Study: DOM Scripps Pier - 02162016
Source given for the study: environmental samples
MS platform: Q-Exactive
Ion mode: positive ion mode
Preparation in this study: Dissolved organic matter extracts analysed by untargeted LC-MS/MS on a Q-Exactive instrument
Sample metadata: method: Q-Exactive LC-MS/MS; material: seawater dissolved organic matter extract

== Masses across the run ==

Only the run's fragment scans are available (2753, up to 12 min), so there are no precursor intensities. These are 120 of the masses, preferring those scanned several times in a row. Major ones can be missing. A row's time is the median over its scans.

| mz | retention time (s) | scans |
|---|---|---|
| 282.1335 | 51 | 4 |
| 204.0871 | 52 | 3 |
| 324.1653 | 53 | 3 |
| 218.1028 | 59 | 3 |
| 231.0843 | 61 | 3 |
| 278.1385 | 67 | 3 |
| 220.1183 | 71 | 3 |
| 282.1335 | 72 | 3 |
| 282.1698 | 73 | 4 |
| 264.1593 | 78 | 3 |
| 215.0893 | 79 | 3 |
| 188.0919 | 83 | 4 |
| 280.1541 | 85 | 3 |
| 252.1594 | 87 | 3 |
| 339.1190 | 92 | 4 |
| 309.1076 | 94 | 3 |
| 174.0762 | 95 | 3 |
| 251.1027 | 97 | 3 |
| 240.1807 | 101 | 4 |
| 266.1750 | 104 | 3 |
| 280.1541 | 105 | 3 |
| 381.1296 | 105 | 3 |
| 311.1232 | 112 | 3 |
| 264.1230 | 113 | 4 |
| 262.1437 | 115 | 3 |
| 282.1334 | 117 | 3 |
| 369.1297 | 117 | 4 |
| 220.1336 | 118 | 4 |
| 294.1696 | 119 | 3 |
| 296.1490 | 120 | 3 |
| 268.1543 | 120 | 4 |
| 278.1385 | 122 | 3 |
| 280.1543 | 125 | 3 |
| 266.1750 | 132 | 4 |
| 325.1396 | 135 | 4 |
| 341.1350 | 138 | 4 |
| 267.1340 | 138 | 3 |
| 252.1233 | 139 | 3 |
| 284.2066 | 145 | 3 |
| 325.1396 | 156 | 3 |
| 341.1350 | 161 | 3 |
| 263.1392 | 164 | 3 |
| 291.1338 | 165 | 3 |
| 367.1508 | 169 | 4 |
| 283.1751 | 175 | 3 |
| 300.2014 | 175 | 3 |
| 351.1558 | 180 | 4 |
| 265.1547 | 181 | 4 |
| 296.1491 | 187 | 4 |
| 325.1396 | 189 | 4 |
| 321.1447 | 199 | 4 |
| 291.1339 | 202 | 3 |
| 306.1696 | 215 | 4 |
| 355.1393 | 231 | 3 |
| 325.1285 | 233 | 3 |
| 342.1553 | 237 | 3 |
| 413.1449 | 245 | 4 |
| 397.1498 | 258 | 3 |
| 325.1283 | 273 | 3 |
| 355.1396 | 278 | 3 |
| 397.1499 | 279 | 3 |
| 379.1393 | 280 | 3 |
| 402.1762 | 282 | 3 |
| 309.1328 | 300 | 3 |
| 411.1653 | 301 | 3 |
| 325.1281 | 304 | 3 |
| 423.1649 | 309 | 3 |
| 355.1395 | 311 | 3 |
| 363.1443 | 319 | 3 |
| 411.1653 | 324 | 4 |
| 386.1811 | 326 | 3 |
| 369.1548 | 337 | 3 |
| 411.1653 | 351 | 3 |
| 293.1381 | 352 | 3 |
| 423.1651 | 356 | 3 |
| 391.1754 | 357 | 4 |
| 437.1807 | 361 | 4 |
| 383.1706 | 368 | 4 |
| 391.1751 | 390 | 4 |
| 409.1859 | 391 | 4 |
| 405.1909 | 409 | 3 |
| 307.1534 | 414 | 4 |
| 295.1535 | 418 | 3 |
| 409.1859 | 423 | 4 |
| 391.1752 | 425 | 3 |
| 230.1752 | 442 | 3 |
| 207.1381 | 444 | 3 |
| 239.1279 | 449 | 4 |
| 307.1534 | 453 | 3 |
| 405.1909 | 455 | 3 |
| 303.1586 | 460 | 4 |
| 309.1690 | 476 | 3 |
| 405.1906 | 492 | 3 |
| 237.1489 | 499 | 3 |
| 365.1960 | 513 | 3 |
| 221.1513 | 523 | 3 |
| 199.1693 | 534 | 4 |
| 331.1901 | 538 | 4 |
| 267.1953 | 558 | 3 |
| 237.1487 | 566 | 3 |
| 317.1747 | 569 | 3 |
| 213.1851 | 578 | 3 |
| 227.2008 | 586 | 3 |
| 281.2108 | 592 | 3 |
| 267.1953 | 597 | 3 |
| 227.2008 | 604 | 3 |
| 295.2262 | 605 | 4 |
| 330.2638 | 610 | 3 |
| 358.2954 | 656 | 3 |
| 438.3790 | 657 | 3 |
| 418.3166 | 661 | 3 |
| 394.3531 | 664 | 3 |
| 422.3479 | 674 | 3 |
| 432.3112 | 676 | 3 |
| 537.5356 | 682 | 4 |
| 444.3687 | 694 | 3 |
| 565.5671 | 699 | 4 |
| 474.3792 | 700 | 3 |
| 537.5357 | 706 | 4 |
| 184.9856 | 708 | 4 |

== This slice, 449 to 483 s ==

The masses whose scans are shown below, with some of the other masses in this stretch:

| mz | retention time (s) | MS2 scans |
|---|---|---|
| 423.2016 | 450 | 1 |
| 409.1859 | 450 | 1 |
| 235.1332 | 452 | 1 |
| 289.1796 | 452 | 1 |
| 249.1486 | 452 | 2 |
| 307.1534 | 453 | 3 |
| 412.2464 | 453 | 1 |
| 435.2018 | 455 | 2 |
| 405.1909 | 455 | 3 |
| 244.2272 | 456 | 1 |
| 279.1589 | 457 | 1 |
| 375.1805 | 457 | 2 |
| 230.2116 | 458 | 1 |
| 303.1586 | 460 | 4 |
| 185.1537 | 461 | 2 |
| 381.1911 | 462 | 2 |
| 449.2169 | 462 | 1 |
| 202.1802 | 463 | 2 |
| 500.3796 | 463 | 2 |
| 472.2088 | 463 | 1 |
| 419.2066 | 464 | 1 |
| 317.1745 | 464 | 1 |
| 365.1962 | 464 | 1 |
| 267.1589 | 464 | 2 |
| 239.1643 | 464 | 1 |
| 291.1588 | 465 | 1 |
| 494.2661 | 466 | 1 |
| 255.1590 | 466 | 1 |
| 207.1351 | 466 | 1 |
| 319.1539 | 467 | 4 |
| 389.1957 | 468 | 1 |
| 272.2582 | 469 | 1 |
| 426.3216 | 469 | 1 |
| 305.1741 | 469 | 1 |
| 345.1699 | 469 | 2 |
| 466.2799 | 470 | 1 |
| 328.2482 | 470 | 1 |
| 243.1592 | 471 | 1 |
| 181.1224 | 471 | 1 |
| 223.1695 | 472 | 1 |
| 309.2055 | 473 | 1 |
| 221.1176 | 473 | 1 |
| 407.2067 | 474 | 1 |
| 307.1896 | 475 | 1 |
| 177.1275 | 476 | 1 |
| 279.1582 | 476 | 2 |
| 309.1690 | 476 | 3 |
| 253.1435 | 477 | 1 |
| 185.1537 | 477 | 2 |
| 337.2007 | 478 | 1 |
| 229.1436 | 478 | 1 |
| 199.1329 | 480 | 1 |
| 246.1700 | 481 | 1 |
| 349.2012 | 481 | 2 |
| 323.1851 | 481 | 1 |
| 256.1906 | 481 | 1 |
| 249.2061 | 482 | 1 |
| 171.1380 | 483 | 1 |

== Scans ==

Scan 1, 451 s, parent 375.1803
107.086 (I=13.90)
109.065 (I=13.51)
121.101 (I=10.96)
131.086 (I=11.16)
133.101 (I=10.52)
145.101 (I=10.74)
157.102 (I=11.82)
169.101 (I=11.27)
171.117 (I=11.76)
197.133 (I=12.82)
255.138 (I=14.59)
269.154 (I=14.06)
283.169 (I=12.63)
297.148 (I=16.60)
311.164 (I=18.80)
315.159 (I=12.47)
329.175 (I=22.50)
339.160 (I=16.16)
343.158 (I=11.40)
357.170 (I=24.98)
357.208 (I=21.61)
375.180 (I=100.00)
Composition C21H27O6+; not identified further.
Peaks:
- 107.086 = C8H11+
- 109.065 = C7H9O+
- 121.101 = C9H13+
- 131.086 = C10H11+
- 133.101 = C10H13+
- 145.101 = C11H13+
- 157.102 = C12H13+
- 169.101 = C13H13+
- 171.117 = C13H15+
- 197.133 = C15H17+
- 255.138 = C17H19O2+
- 269.154 = C18H21O2+
- 283.169 = C19H23O2+
- 297.148 = C19H21O3+
- 311.164 = C20H23O3+
- 315.159 = C19H23O4+
- 329.175 = C20H25O4+
- 339.160 = C21H23O4+
- 357.170 = C21H25O5+
- 375.180 = precursor

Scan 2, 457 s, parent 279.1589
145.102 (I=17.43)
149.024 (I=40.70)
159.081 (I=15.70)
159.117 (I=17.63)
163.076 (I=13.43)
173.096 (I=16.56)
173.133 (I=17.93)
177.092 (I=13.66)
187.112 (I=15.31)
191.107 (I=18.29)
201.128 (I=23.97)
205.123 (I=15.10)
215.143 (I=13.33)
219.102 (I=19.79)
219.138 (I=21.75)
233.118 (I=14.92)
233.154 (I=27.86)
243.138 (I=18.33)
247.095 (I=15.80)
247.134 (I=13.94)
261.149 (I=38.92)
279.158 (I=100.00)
Ion C16H23O4+, likely [M+H]+ of C16H22O4; structure open.
Chance of each structure for C16H22O4 [M+H]+:
- Dibutyl phthalate, CCCCOC(=O)c1ccccc1C(=O)OCCCC (0.16)
- Alpiniaterpene A, C=C1CCC(C(C)C(=O)O)C2C=C(C(=O)OC)CCC12 (0.06)
- none of these (0.78)
Peaks:
- 145.102 = C11H13+
- 149.024 = C8H5O3+
- 159.081 = C11H11O+
- 159.117 = C12H15+
- 163.076 = C10H11O2+
- 173.096 = C12H13O+
- 173.133 = C13H17+
- 177.092 = C11H13O2+
- 187.112 = C13H15O+
- 191.107 = C12H15O2+
- 201.128 = C14H17O+
- 205.123 = C13H17O2+
- 215.143 = C15H19O+
- 219.102 = C13H15O3+
- 219.138 = C14H19O2+
- 233.118 = C14H17O3+
- 233.154 = C15H21O2+
- 243.138 = C16H19O2+
- 247.134 = C15H19O3+
- 261.149 = C16H21O3+
- 279.158 = precursor

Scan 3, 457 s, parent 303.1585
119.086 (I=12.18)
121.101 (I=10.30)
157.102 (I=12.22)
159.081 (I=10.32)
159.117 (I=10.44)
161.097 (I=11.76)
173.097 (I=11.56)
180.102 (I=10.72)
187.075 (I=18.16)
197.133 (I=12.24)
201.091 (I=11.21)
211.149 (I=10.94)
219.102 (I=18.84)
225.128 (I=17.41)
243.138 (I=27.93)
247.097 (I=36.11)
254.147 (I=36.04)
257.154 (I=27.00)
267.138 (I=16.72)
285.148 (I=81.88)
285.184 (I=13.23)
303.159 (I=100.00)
Composition C18H23O4+; not identified further.
Peaks:
- 119.086 = C9H11+
- 121.101 = C9H13+
- 157.102 = C12H13+
- 159.081 = C11H11O+
- 159.117 = C12H15+
- 161.097 = C11H13O+
- 173.097 = C12H13O+
- 187.075 = C12H11O2+
- 197.133 = C15H17+
- 201.091 = C13H13O2+
- 211.149 = C16H19+
- 219.102 = C13H15O3+
- 225.128 = C16H17O+
- 243.138 = C16H19O2+
- 247.097 = C14H15O4+
- 257.154 = C17H21O2+
- 267.138 = C18H19O2+
- 285.148 = C18H21O3+
- 303.159 = precursor

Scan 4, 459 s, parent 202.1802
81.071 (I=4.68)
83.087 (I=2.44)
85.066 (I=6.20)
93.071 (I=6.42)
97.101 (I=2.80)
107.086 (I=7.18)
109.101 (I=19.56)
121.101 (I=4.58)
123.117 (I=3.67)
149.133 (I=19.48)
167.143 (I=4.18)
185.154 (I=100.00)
Composition C11H24NO2+; not identified further.
Peaks:
- 107.086 = C8H11+
- 109.101 = C8H13+
- 121.101 = C9H13+
- 149.133 = C11H17+
- 167.143 = C11H19O+
- 185.154 = C11H21O2+

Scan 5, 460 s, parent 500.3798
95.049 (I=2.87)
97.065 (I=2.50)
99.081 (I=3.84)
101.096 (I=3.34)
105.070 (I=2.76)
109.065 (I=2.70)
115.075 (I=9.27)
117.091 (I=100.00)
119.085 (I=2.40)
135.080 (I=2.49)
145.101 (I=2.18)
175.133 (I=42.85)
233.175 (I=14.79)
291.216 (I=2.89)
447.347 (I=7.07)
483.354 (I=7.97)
[M+NH4]+ of C24H50O9, probably PPG (8), CC(O)COC(C)COC(C)COC(C)COC(C)COC(C)COC(C)COC(C)CO.
Chance of each structure for C24H50O9 [M+NH4]+:
- PPG (8), CC(O)COC(C)COC(C)COC(C)COC(C)COC(C)COC(C)COC(C)CO (0.75)
- OCCCOCCCOCCCOCCCOCCCOCCCOCCCOCCCO (0.05)
- CC(O)COC(C)COC(C)COC(C)COCC(C)OCC(C)OCC(C)OCC(C)O (0.04)
- none of these (0.16)
Peaks:
- 115.075 = C6H11O2+
- 117.091 = C6H13O2+
- 175.133 = C9H19O3+
- 233.175 = C12H25O4+
- 483.354 = C24H51O9+

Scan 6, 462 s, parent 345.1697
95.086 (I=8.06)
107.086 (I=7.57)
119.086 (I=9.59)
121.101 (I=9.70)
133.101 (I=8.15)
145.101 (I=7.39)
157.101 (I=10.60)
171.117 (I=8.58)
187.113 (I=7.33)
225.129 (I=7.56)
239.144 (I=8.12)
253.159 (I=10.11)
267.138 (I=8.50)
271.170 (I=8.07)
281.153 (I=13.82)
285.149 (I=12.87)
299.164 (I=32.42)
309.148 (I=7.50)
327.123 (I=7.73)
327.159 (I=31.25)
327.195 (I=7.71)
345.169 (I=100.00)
Composition C20H25O5+; not identified further.
Peaks:
- 95.086 = C7H11+
- 107.086 = C8H11+
- 119.086 = C9H11+
- 121.101 = C9H13+
- 133.101 = C10H13+
- 145.101 = C11H13+
- 157.101 = C12H13+
- 171.117 = C13H15+
- 187.113 = C13H15O+
- 239.144 = C17H19O+
- 253.159 = C18H21O+
- 267.138 = C18H19O2+
- 271.170 = C18H23O2+
- 281.153 = C19H21O2+
- 285.149 = C18H21O3+
- 299.164 = C19H23O3+
- 309.148 = C20H21O3+
- 327.159 = C20H23O4+
- 345.169 = precursor

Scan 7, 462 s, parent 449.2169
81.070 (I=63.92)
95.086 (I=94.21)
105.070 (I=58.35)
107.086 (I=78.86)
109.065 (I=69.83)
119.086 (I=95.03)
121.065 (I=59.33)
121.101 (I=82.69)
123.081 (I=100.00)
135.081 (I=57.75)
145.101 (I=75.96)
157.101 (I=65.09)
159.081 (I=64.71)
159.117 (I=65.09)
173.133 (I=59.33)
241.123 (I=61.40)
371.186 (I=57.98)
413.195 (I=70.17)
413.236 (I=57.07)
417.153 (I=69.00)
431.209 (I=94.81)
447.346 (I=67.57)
Ion C24H33O8+, likely [M+H]+ of C24H32O8; structure open.
Chance of each structure for C24H32O8 [M+H]+:
- Atranone H, CC1=CCC2C(C)(CCC(C)=C3OC(=O)C4C3C1OC4(C)O)OC(=O)C(=O)C2(O)C(C)C (0.19)
- none of these (0.81)
Peaks:
- 81.070 = C6H9+
- 95.086 = C7H11+
- 105.070 = C8H9+
- 107.086 = C8H11+
- 109.065 = C7H9O+
- 119.086 = C9H11+
- 121.065 = C8H9O+
- 121.101 = C9H13+
- 123.081 = C8H11O+
- 135.081 = C9H11O+
- 145.101 = C11H13+
- 157.101 = C12H13+
- 159.081 = C11H11O+
- 159.117 = C12H15+
- 173.133 = C13H17+
- 241.123 = C16H17O2+
- 371.186 = C22H27O5+
- 413.195 = C24H29O6+
- 431.209 = C24H31O7+

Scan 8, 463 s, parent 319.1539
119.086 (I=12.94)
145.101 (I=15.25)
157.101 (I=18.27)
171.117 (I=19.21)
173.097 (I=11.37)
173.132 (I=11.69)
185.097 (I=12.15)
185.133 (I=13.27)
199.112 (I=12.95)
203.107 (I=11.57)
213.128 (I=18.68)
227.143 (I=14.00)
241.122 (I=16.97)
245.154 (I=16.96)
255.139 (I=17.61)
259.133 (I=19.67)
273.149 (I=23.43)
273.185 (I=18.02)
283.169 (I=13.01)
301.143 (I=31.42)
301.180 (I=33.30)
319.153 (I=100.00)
Composition C18H23O5+; not identified further.
Peaks:
- 119.086 = C9H11+
- 145.101 = C11H13+
- 157.101 = C12H13+
- 171.117 = C13H15+
- 173.097 = C12H13O+
- 173.132 = C13H17+
- 185.097 = C13H13O+
- 185.133 = C14H17+
- 199.112 = C14H15O+
- 203.107 = C13H15O2+
- 213.128 = C15H17O+
- 227.143 = C16H19O+
- 241.122 = C16H17O2+
- 245.154 = C16H21O2+
- 255.139 = C17H19O2+
- 259.133 = C16H19O3+
- 273.149 = C17H21O3+
- 301.143 = C18H21O4+
- 319.153 = precursor

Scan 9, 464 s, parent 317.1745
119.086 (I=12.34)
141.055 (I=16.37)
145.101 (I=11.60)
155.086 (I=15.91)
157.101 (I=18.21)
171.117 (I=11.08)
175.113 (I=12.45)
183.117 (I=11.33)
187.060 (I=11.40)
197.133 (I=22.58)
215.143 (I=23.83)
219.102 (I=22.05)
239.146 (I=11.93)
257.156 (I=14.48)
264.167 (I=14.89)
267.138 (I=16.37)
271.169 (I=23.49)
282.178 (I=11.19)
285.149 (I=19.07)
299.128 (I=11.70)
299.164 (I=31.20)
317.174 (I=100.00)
Composition C19H25O4+; not identified further.
Peaks:
- 119.086 = C9H11+
- 141.055 = C7H9O3+
- 145.101 = C11H13+
- 155.086 = C12H11+
- 157.101 = C12H13+
- 171.117 = C13H15+
- 175.113 = C12H15O+
- 183.117 = C14H15+
- 197.133 = C15H17+
- 215.143 = C15H19O+
- 219.102 = C13H15O3+
- 267.138 = C18H19O2+
- 271.169 = C18H23O2+
- 285.149 = C18H21O3+
- 299.164 = C19H23O3+
- 317.174 = precursor

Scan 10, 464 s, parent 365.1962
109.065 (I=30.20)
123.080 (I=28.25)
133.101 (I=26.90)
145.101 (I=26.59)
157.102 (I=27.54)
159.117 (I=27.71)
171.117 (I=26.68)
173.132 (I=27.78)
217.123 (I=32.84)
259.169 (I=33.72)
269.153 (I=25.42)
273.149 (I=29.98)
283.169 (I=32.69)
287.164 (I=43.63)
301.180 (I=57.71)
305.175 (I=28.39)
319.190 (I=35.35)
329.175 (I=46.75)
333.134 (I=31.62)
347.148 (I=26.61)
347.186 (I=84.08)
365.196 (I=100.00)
Ion C20H29O6+, likely [M+H]+ of C20H28O6; structure open.
Peaks:
- 109.065 = C7H9O+
- 123.080 = C8H11O+
- 133.101 = C10H13+
- 145.101 = C11H13+
- 157.102 = C12H13+
- 159.117 = C12H15+
- 171.117 = C13H15+
- 173.132 = C13H17+
- 217.123 = C14H17O2+
- 259.169 = C17H23O2+
- 269.153 = C18H21O2+
- 273.149 = C17H21O3+
- 283.169 = C19H23O2+
- 287.164 = C18H23O3+
- 301.180 = C19H25O3+
- 305.175 = C18H25O4+
- 319.190 = C19H27O4+
- 329.175 = C20H25O4+
- 347.186 = C20H27O5+
- 365.196 = precursor

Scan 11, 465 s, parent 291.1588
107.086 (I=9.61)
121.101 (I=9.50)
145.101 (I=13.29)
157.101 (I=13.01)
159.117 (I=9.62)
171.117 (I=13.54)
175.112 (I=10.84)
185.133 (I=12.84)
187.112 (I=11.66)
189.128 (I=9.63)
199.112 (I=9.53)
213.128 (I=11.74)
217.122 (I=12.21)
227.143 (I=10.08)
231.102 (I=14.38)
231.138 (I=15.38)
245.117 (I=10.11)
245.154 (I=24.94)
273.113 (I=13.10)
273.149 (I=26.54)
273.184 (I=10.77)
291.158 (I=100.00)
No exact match. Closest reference: artemisinin, CC1CCC2C(C)C(=O)OC3OC4(C)CCC1C32OO4 ([M+H-H2O]+ 265.1434), shifted by +26.0157 (+C2H2). That gives C17H23O4+. Treat the relationship as a lead only.
Peaks:
- 107.086 = C8H11+
- 121.101 = C9H13+
- 145.101 = C11H13+
- 157.101 = C12H13+
- 159.117 = C12H15+
- 171.117 = C13H15+
- 175.112 = C12H15O+
- 185.133 = C14H17+
- 187.112 = C13H15O+
- 189.128 = C13H17O+
- 199.112 = C14H15O+
- 213.128 = C15H17O+
- 217.122 = C14H17O2+
- 227.143 = C16H19O+
- 231.138 = C15H19O2+
- 245.154 = C16H21O2+
- 273.149 = C17H21O3+
- 291.158 = precursor

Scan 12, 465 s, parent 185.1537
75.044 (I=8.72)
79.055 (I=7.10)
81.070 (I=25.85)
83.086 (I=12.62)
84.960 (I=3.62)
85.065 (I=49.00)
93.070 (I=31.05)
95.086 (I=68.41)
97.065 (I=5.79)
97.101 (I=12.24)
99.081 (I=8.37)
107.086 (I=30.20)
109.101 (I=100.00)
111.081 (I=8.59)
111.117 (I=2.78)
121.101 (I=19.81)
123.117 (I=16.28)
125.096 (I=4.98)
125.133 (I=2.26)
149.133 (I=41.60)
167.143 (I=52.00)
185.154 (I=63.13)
Composition C11H21O2+; not identified further.
Peaks:
- 75.044 = C3H7O2+
- 79.055 = C6H7+
- 81.070 = C6H9+
- 83.086 = C6H11+
- 85.065 = C5H9O+
- 93.070 = C7H9+
- 95.086 = C7H11+
- 97.065 = C6H9O+
- 97.101 = C7H13+
- 99.081 = C6H11O+
- 107.086 = C8H11+
- 109.101 = C8H13+
- 111.081 = C7H11O+
- 121.101 = C9H13+
- 123.117 = C9H15+
- 125.096 = C8H13O+
- 149.133 = C11H17+
- 167.143 = C11H19O+
- 185.154 = precursor

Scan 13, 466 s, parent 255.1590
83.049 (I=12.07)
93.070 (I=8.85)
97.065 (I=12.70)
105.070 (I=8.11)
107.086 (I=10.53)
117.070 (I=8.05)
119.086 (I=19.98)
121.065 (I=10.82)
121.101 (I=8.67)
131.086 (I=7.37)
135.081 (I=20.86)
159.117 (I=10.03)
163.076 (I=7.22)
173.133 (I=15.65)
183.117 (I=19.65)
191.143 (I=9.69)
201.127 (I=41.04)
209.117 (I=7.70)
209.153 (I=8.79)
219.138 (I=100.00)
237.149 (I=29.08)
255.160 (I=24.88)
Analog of 5,8-Dihydroxy-3,5,8-trimethyl-4a,5,6,7,7a,8,9,9a-octahydroazuleno[6,5-b]furan-2(4H)-one (CC1=C2CC3C(CCC3(C)O)C(C)(O)CC2OC1=O); mass difference -12.0000, -C. That gives C14H22O4 ([M+H]+). Treat the relationship as a lead only.
Peaks:
- 93.070 = C7H9+
- 97.065 = C6H9O+
- 105.070 = C8H9+
- 107.086 = C8H11+
- 119.086 = C9H11+
- 121.101 = C9H13+
- 131.086 = C10H11+
- 135.081 = C9H11O+
- 159.117 = C12H15+
- 173.133 = C13H17+
- 183.117 = C14H15+
- 191.143 = C13H19O+
- 201.127 = C14H17O+
- 219.138 = C14H19O2+
- 237.149 = C14H21O3+
- 255.160 = precursor

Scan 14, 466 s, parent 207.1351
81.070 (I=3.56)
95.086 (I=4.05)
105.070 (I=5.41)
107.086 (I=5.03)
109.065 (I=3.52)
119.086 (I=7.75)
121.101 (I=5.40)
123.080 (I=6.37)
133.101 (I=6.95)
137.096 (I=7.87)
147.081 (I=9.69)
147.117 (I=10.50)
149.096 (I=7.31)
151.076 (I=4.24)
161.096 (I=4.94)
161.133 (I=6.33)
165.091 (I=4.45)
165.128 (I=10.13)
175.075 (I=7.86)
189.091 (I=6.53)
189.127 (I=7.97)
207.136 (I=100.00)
Composition C11H20NaO2+; not identified further. This ion alone may not settle the call.
Peaks:
- 81.070 = C6H9+
- 95.086 = C7H11+
- 105.070 = C8H9+
- 107.086 = C8H11+
- 109.065 = C7H9O+
- 119.086 = C9H11+
- 121.101 = C9H13+
- 123.080 = C8H11O+
- 133.101 = C10H13+
- 137.096 = C9H13O+
- 147.117 = C11H15+
- 165.128 = C11H17O+
- 207.136 = precursor

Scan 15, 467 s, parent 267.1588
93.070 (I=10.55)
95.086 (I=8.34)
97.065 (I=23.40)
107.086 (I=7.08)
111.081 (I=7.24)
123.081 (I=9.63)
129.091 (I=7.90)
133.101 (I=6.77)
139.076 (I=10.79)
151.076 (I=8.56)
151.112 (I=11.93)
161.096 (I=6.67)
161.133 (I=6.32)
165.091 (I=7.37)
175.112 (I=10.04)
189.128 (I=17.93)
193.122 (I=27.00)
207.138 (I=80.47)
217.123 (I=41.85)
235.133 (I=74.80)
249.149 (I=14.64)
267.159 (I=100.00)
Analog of Methyl jasmonate (CCC=CCC1C(=O)CCC1CC(=O)OC); mass difference +42.0106, +C2H2O. That gives C15H22O4 ([M+H]+). The scaffold is a hypothesis.
Peaks:
- 93.070 = C7H9+
- 95.086 = C7H11+
- 97.065 = C6H9O+
- 107.086 = C8H11+
- 111.081 = C7H11O+
- 123.081 = C8H11O+
- 133.101 = C10H13+
- 139.076 = C8H11O2+
- 151.076 = C9H11O2+
- 151.112 = C10H15O+
- 161.096 = C11H13O+
- 161.133 = C12H17+
- 165.091 = C10H13O2+
- 175.112 = C12H15O+
- 189.128 = C13H17O+
- 193.122 = C12H17O2+
- 207.138 = C13H19O2+
- 217.123 = C14H17O2+
- 235.133 = C14H19O3+
- 249.149 = C15H21O3+
- 267.159 = precursor

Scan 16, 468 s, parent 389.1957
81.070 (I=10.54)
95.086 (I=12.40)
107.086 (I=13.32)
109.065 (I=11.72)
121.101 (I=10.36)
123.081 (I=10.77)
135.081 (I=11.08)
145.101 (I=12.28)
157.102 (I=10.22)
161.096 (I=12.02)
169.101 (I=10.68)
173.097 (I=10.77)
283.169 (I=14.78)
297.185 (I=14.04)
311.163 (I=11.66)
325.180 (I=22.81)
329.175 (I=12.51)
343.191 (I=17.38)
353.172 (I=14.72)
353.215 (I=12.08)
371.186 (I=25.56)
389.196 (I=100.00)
Composition C22H29O6+; not identified further.
Peaks:
- 81.070 = C6H9+
- 95.086 = C7H11+
- 107.086 = C8H11+
- 109.065 = C7H9O+
- 121.101 = C9H13+
- 123.081 = C8H11O+
- 135.081 = C9H11O+
- 145.101 = C11H13+
- 157.102 = C12H13+
- 161.096 = C11H13O+
- 169.101 = C13H13+
- 173.097 = C12H13O+
- 283.169 = C19H23O2+
- 297.185 = C20H25O2+
- 311.163 = C20H23O3+
- 325.180 = C21H25O3+
- 329.175 = C20H25O4+
- 343.191 = C21H27O4+
- 371.186 = C22H27O5+
- 389.196 = precursor

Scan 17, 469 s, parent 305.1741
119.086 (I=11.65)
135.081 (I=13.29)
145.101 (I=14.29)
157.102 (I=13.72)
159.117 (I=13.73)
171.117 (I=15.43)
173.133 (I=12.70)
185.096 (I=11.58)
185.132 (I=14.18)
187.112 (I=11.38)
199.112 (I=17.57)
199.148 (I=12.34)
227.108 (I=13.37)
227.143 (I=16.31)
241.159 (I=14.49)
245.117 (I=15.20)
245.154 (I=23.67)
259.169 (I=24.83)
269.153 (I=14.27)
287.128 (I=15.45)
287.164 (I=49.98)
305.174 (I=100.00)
Composition C18H25O4+; not identified further.
Peaks:
- 119.086 = C9H11+
- 135.081 = C9H11O+
- 145.101 = C11H13+
- 157.102 = C12H13+
- 159.117 = C12H15+
- 171.117 = C13H15+
- 173.133 = C13H17+
- 185.096 = C13H13O+
- 185.132 = C14H17+
- 187.112 = C13H15O+
- 199.112 = C14H15O+
- 199.148 = C15H19+
- 227.108 = C15H15O2+
- 227.143 = C16H19O+
- 241.159 = C17H21O+
- 245.117 = C15H17O3+
- 245.154 = C16H21O2+
- 259.169 = C17H23O2+
- 269.153 = C18H21O2+
- 287.164 = C18H23O3+
- 305.174 = precursor

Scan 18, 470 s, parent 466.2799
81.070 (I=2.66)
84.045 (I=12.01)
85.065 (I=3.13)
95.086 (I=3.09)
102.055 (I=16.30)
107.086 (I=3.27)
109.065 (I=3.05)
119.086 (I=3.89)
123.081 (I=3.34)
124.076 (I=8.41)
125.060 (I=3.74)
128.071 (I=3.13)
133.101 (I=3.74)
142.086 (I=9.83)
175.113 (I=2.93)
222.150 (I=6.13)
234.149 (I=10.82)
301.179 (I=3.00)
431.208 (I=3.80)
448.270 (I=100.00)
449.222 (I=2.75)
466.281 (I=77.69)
Composition C25H40NO7+; not identified further.
Peaks:
- 84.045 = C4H6NO+
- 102.055 = C4H8NO2+
- 124.076 = C7H10NO+
- 142.086 = C7H12NO2+
- 222.150 = C13H20NO2+
- 234.149 = C14H20NO2+
- 448.270 = C25H38NO6+
- 466.281 = precursor

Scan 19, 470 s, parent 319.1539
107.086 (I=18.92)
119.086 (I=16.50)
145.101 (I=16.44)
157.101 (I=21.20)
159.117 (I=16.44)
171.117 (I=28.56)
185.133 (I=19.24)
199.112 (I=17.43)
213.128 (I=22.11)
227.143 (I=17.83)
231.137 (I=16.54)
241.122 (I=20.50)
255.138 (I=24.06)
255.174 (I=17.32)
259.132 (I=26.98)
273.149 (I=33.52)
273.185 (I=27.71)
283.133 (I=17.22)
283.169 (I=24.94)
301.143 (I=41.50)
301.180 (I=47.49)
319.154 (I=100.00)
Composition C18H23O5+; not identified further.
Peaks:
- 107.086 = C8H11+
- 119.086 = C9H11+
- 145.101 = C11H13+
- 157.101 = C12H13+
- 159.117 = C12H15+
- 171.117 = C13H15+
- 185.133 = C14H17+
- 199.112 = C14H15O+
- 213.128 = C15H17O+
- 227.143 = C16H19O+
- 231.137 = C15H19O2+
- 241.122 = C16H17O2+
- 255.138 = C17H19O2+
- 259.132 = C16H19O3+
- 273.149 = C17H21O3+
- 283.133 = C18H19O3+
- 301.143 = C18H21O4+
- 319.154 = precursor

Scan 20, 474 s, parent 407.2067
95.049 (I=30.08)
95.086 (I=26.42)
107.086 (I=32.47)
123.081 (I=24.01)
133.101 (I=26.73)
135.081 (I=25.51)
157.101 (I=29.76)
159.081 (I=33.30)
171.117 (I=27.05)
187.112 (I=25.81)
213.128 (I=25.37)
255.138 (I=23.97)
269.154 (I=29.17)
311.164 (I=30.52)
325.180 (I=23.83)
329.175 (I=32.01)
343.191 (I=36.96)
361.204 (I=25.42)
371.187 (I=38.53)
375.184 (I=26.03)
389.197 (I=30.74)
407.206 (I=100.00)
Ion C22H31O7+, likely [M+H]+ of C22H30O7; structure open.
Peaks:
- 95.049 = C6H7O+
- 95.086 = C7H11+
- 107.086 = C8H11+
- 123.081 = C8H11O+
- 133.101 = C10H13+
- 135.081 = C9H11O+
- 157.101 = C12H13+
- 159.081 = C11H11O+
- 171.117 = C13H15+
- 187.112 = C13H15O+
- 213.128 = C15H17O+
- 255.138 = C17H19O2+
- 269.154 = C18H21O2+
- 311.164 = C20H23O3+
- 325.180 = C21H25O3+
- 329.175 = C20H25O4+
- 343.191 = C21H27O4+
- 371.187 = C22H27O5+
- 389.197 = C22H29O6+
- 407.206 = precursor

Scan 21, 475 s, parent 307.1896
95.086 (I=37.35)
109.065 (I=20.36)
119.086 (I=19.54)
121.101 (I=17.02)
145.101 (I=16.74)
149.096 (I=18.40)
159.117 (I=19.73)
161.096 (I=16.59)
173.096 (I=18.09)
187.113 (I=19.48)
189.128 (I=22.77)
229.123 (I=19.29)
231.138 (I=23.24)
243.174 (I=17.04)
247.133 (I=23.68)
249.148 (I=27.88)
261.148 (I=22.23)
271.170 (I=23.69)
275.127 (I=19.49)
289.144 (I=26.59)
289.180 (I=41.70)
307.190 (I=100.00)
Composition C18H27O4+; not identified further.
Peaks:
- 95.086 = C7H11+
- 109.065 = C7H9O+
- 119.086 = C9H11+
- 121.101 = C9H13+
- 145.101 = C11H13+
- 149.096 = C10H13O+
- 159.117 = C12H15+
- 161.096 = C11H13O+
- 173.096 = C12H13O+
- 187.113 = C13H15O+
- 189.128 = C13H17O+
- 229.123 = C15H17O2+
- 231.138 = C15H19O2+
- 243.174 = C17H23O+
- 247.133 = C15H19O3+
- 249.148 = C15H21O3+
- 261.148 = C16H21O3+
- 271.170 = C18H23O2+
- 289.180 = C18H25O3+
- 307.190 = precursor

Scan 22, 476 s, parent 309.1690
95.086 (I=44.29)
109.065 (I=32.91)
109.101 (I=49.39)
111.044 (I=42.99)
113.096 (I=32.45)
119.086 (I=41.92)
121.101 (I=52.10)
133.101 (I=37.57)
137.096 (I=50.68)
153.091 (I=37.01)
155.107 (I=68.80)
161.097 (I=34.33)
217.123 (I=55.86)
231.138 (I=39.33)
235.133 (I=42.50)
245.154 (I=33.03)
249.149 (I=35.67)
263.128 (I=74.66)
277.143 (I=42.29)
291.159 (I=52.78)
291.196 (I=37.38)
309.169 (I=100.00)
Tentative composition C17H25O5+.
Peaks:
- 95.086 = C7H11+
- 109.065 = C7H9O+
- 109.101 = C8H13+
- 111.044 = C6H7O2+
- 113.096 = C7H13O+
- 119.086 = C9H11+
- 121.101 = C9H13+
- 133.101 = C10H13+
- 137.096 = C9H13O+
- 153.091 = C9H13O2+
- 155.107 = C9H15O2+
- 161.097 = C11H13O+
- 217.123 = C14H17O2+
- 231.138 = C15H19O2+
- 235.133 = C14H19O3+
- 245.154 = C16H21O2+
- 249.149 = C15H21O3+
- 263.128 = C15H19O4+
- 277.143 = C16H21O4+
- 291.159 = C17H23O4+
- 309.169 = precursor

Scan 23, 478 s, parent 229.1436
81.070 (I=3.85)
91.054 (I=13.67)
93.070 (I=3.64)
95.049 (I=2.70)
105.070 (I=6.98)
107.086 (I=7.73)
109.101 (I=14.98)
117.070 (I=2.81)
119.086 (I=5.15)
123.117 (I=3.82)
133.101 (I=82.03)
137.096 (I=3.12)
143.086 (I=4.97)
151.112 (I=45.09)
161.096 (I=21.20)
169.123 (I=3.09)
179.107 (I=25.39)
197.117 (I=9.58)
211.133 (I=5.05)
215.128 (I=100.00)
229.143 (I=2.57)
Ion C12H21O4+, likely [M+H]+ of C12H20O4; structure open.
Peaks:
- 91.054 = C7H7+
- 105.070 = C8H9+
- 107.086 = C8H11+
- 109.101 = C8H13+
- 119.086 = C9H11+
- 133.101 = C10H13+
- 143.086 = C11H11+
- 151.112 = C10H15O+
- 161.096 = C11H13O+
- 179.107 = C11H15O2+
- 197.117 = C11H17O3+
- 211.133 = C12H19O3+
- 215.128 = C11H19O4+
- 229.143 = precursor

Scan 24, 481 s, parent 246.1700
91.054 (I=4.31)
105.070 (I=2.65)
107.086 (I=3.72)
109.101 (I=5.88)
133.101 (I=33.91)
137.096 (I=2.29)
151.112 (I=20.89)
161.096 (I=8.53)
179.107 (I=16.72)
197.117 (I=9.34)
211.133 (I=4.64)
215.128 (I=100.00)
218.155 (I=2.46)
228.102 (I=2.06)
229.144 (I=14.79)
Appears at about the same time as scan 23, and the two masses fit one molecule, C12H20O4, as [M+H]+ there and [M+NH4]+ here. The ion is then C12H24NO4+.
Peaks:
- 91.054 = C7H7+
- 109.101 = C8H13+
- 133.101 = C10H13+
- 151.112 = C10H15O+
- 161.096 = C11H13O+
- 179.107 = C11H15O2+
- 197.117 = C11H17O3+
- 211.133 = C12H19O3+
- 215.128 = C11H19O4+
- 229.144 = C12H21O4+

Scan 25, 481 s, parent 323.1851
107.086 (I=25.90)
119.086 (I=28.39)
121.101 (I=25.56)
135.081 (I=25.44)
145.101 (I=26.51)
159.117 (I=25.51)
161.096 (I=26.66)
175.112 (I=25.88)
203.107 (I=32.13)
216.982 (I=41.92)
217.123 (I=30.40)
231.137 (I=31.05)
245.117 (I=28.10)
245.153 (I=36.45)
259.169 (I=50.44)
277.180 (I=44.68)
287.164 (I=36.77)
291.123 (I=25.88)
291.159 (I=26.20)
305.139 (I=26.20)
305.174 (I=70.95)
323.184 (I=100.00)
Ion C18H27O5+, likely [M+H]+ of C18H26O5; structure open.
Peaks:
- 107.086 = C8H11+
- 119.086 = C9H11+
- 121.101 = C9H13+
- 135.081 = C9H11O+
- 145.101 = C11H13+
- 159.117 = C12H15+
- 161.096 = C11H13O+
- 175.112 = C12H15O+
- 203.107 = C13H15O2+
- 217.123 = C14H17O2+
- 231.137 = C15H19O2+
- 245.117 = C15H17O3+
- 245.153 = C16H21O2+
- 259.169 = C17H23O2+
- 277.180 = C17H25O3+
- 287.164 = C18H23O3+
- 291.159 = C17H23O4+
- 305.174 = C18H25O4+
- 323.184 = precursor

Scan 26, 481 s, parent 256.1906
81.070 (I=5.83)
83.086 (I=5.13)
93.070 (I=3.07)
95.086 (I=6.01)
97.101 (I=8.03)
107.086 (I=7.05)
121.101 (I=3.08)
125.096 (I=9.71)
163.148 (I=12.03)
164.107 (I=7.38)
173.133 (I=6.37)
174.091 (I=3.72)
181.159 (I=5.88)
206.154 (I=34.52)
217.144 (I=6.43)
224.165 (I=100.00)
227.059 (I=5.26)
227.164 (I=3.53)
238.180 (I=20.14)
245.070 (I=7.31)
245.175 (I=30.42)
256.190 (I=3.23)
Composition C14H26NO3+; not identified further.
Peaks:
- 81.070 = C6H9+
- 83.086 = C6H11+
- 95.086 = C7H11+
- 97.101 = C7H13+
- 107.086 = C8H11+
- 125.096 = C8H13O+
- 163.148 = C12H19+
- 173.133 = C13H17+
- 181.159 = C12H21O+
- 206.154 = C13H20NO+
- 224.165 = C13H22NO2+
- 238.180 = C14H24NO2+
- 256.190 = precursor

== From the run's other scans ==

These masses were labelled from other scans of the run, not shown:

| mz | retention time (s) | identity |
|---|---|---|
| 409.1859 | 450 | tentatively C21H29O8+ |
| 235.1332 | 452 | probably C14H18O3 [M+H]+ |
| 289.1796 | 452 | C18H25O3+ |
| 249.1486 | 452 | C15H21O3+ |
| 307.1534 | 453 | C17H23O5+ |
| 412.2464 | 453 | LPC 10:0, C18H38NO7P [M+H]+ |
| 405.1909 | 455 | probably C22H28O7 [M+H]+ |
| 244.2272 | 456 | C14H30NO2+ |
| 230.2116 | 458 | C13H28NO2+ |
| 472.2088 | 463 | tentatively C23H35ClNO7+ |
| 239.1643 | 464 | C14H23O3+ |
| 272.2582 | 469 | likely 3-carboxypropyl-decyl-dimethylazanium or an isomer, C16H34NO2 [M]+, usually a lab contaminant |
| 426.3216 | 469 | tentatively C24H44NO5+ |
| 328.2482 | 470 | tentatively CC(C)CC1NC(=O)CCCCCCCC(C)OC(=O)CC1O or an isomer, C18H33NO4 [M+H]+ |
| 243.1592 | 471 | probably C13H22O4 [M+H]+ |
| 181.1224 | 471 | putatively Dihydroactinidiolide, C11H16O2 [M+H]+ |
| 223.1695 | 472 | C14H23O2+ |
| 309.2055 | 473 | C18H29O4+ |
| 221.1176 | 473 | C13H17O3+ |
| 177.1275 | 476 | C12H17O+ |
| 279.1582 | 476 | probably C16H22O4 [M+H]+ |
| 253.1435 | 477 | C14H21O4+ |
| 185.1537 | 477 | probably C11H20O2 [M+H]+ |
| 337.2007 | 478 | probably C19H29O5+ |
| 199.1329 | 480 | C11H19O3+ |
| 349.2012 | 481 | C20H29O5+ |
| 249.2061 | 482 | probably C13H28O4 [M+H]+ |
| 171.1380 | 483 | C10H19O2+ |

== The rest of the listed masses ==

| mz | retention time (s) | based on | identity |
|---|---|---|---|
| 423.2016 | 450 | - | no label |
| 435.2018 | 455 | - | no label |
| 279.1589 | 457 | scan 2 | probably C16H22O4 [M+H]+ |
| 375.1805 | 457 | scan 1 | C21H27O6+ |
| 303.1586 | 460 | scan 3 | C18H23O4+ |
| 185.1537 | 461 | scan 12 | C11H21O2+ |
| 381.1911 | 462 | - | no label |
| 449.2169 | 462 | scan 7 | probably C24H32O8 [M+H]+ |
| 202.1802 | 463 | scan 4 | C11H24NO2+ |
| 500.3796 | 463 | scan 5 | likely PPG (8), C24H50O9 [M+NH4]+, usually a lab contaminant |
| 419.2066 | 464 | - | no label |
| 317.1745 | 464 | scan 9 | C19H25O4+ |
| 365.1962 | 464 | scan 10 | probably C20H28O6 [M+H]+ |
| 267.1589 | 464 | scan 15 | probably C15H22O4 [M+H]+ |
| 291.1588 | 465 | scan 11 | C17H23O4+ |
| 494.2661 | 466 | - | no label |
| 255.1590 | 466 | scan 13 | probably C14H22O4 [M+H]+ |
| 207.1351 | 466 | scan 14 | probably C11H20NaO2+ |
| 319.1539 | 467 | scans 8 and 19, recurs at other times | C18H23O5+ (perhaps background, or a peak's tail) |
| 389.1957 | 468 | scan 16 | C22H29O6+ |
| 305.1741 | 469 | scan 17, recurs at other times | C18H25O4+ (perhaps background, or a peak's tail) |
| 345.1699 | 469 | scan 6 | C20H25O5+ |
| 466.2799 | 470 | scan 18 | C25H40NO7+ |
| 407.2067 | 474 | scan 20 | probably C22H30O7 [M+H]+ |
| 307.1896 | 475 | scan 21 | C18H27O4+ |
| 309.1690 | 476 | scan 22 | tentatively C17H25O5+ |
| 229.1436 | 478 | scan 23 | probably C12H20O4 [M+H]+ |
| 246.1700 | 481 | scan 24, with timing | probably [M+NH4]+ of the molecule that gives 229.1436 (C12H20O4) |
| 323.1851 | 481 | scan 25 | probably C18H26O5 [M+H]+ |
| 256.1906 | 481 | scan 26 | C14H26NO3+ |

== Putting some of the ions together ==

- At 478 s, 2 masses probably come from one molecule, C12H20O4: 229.1436 [M+H]+ and 246.1700 [M+NH4]+.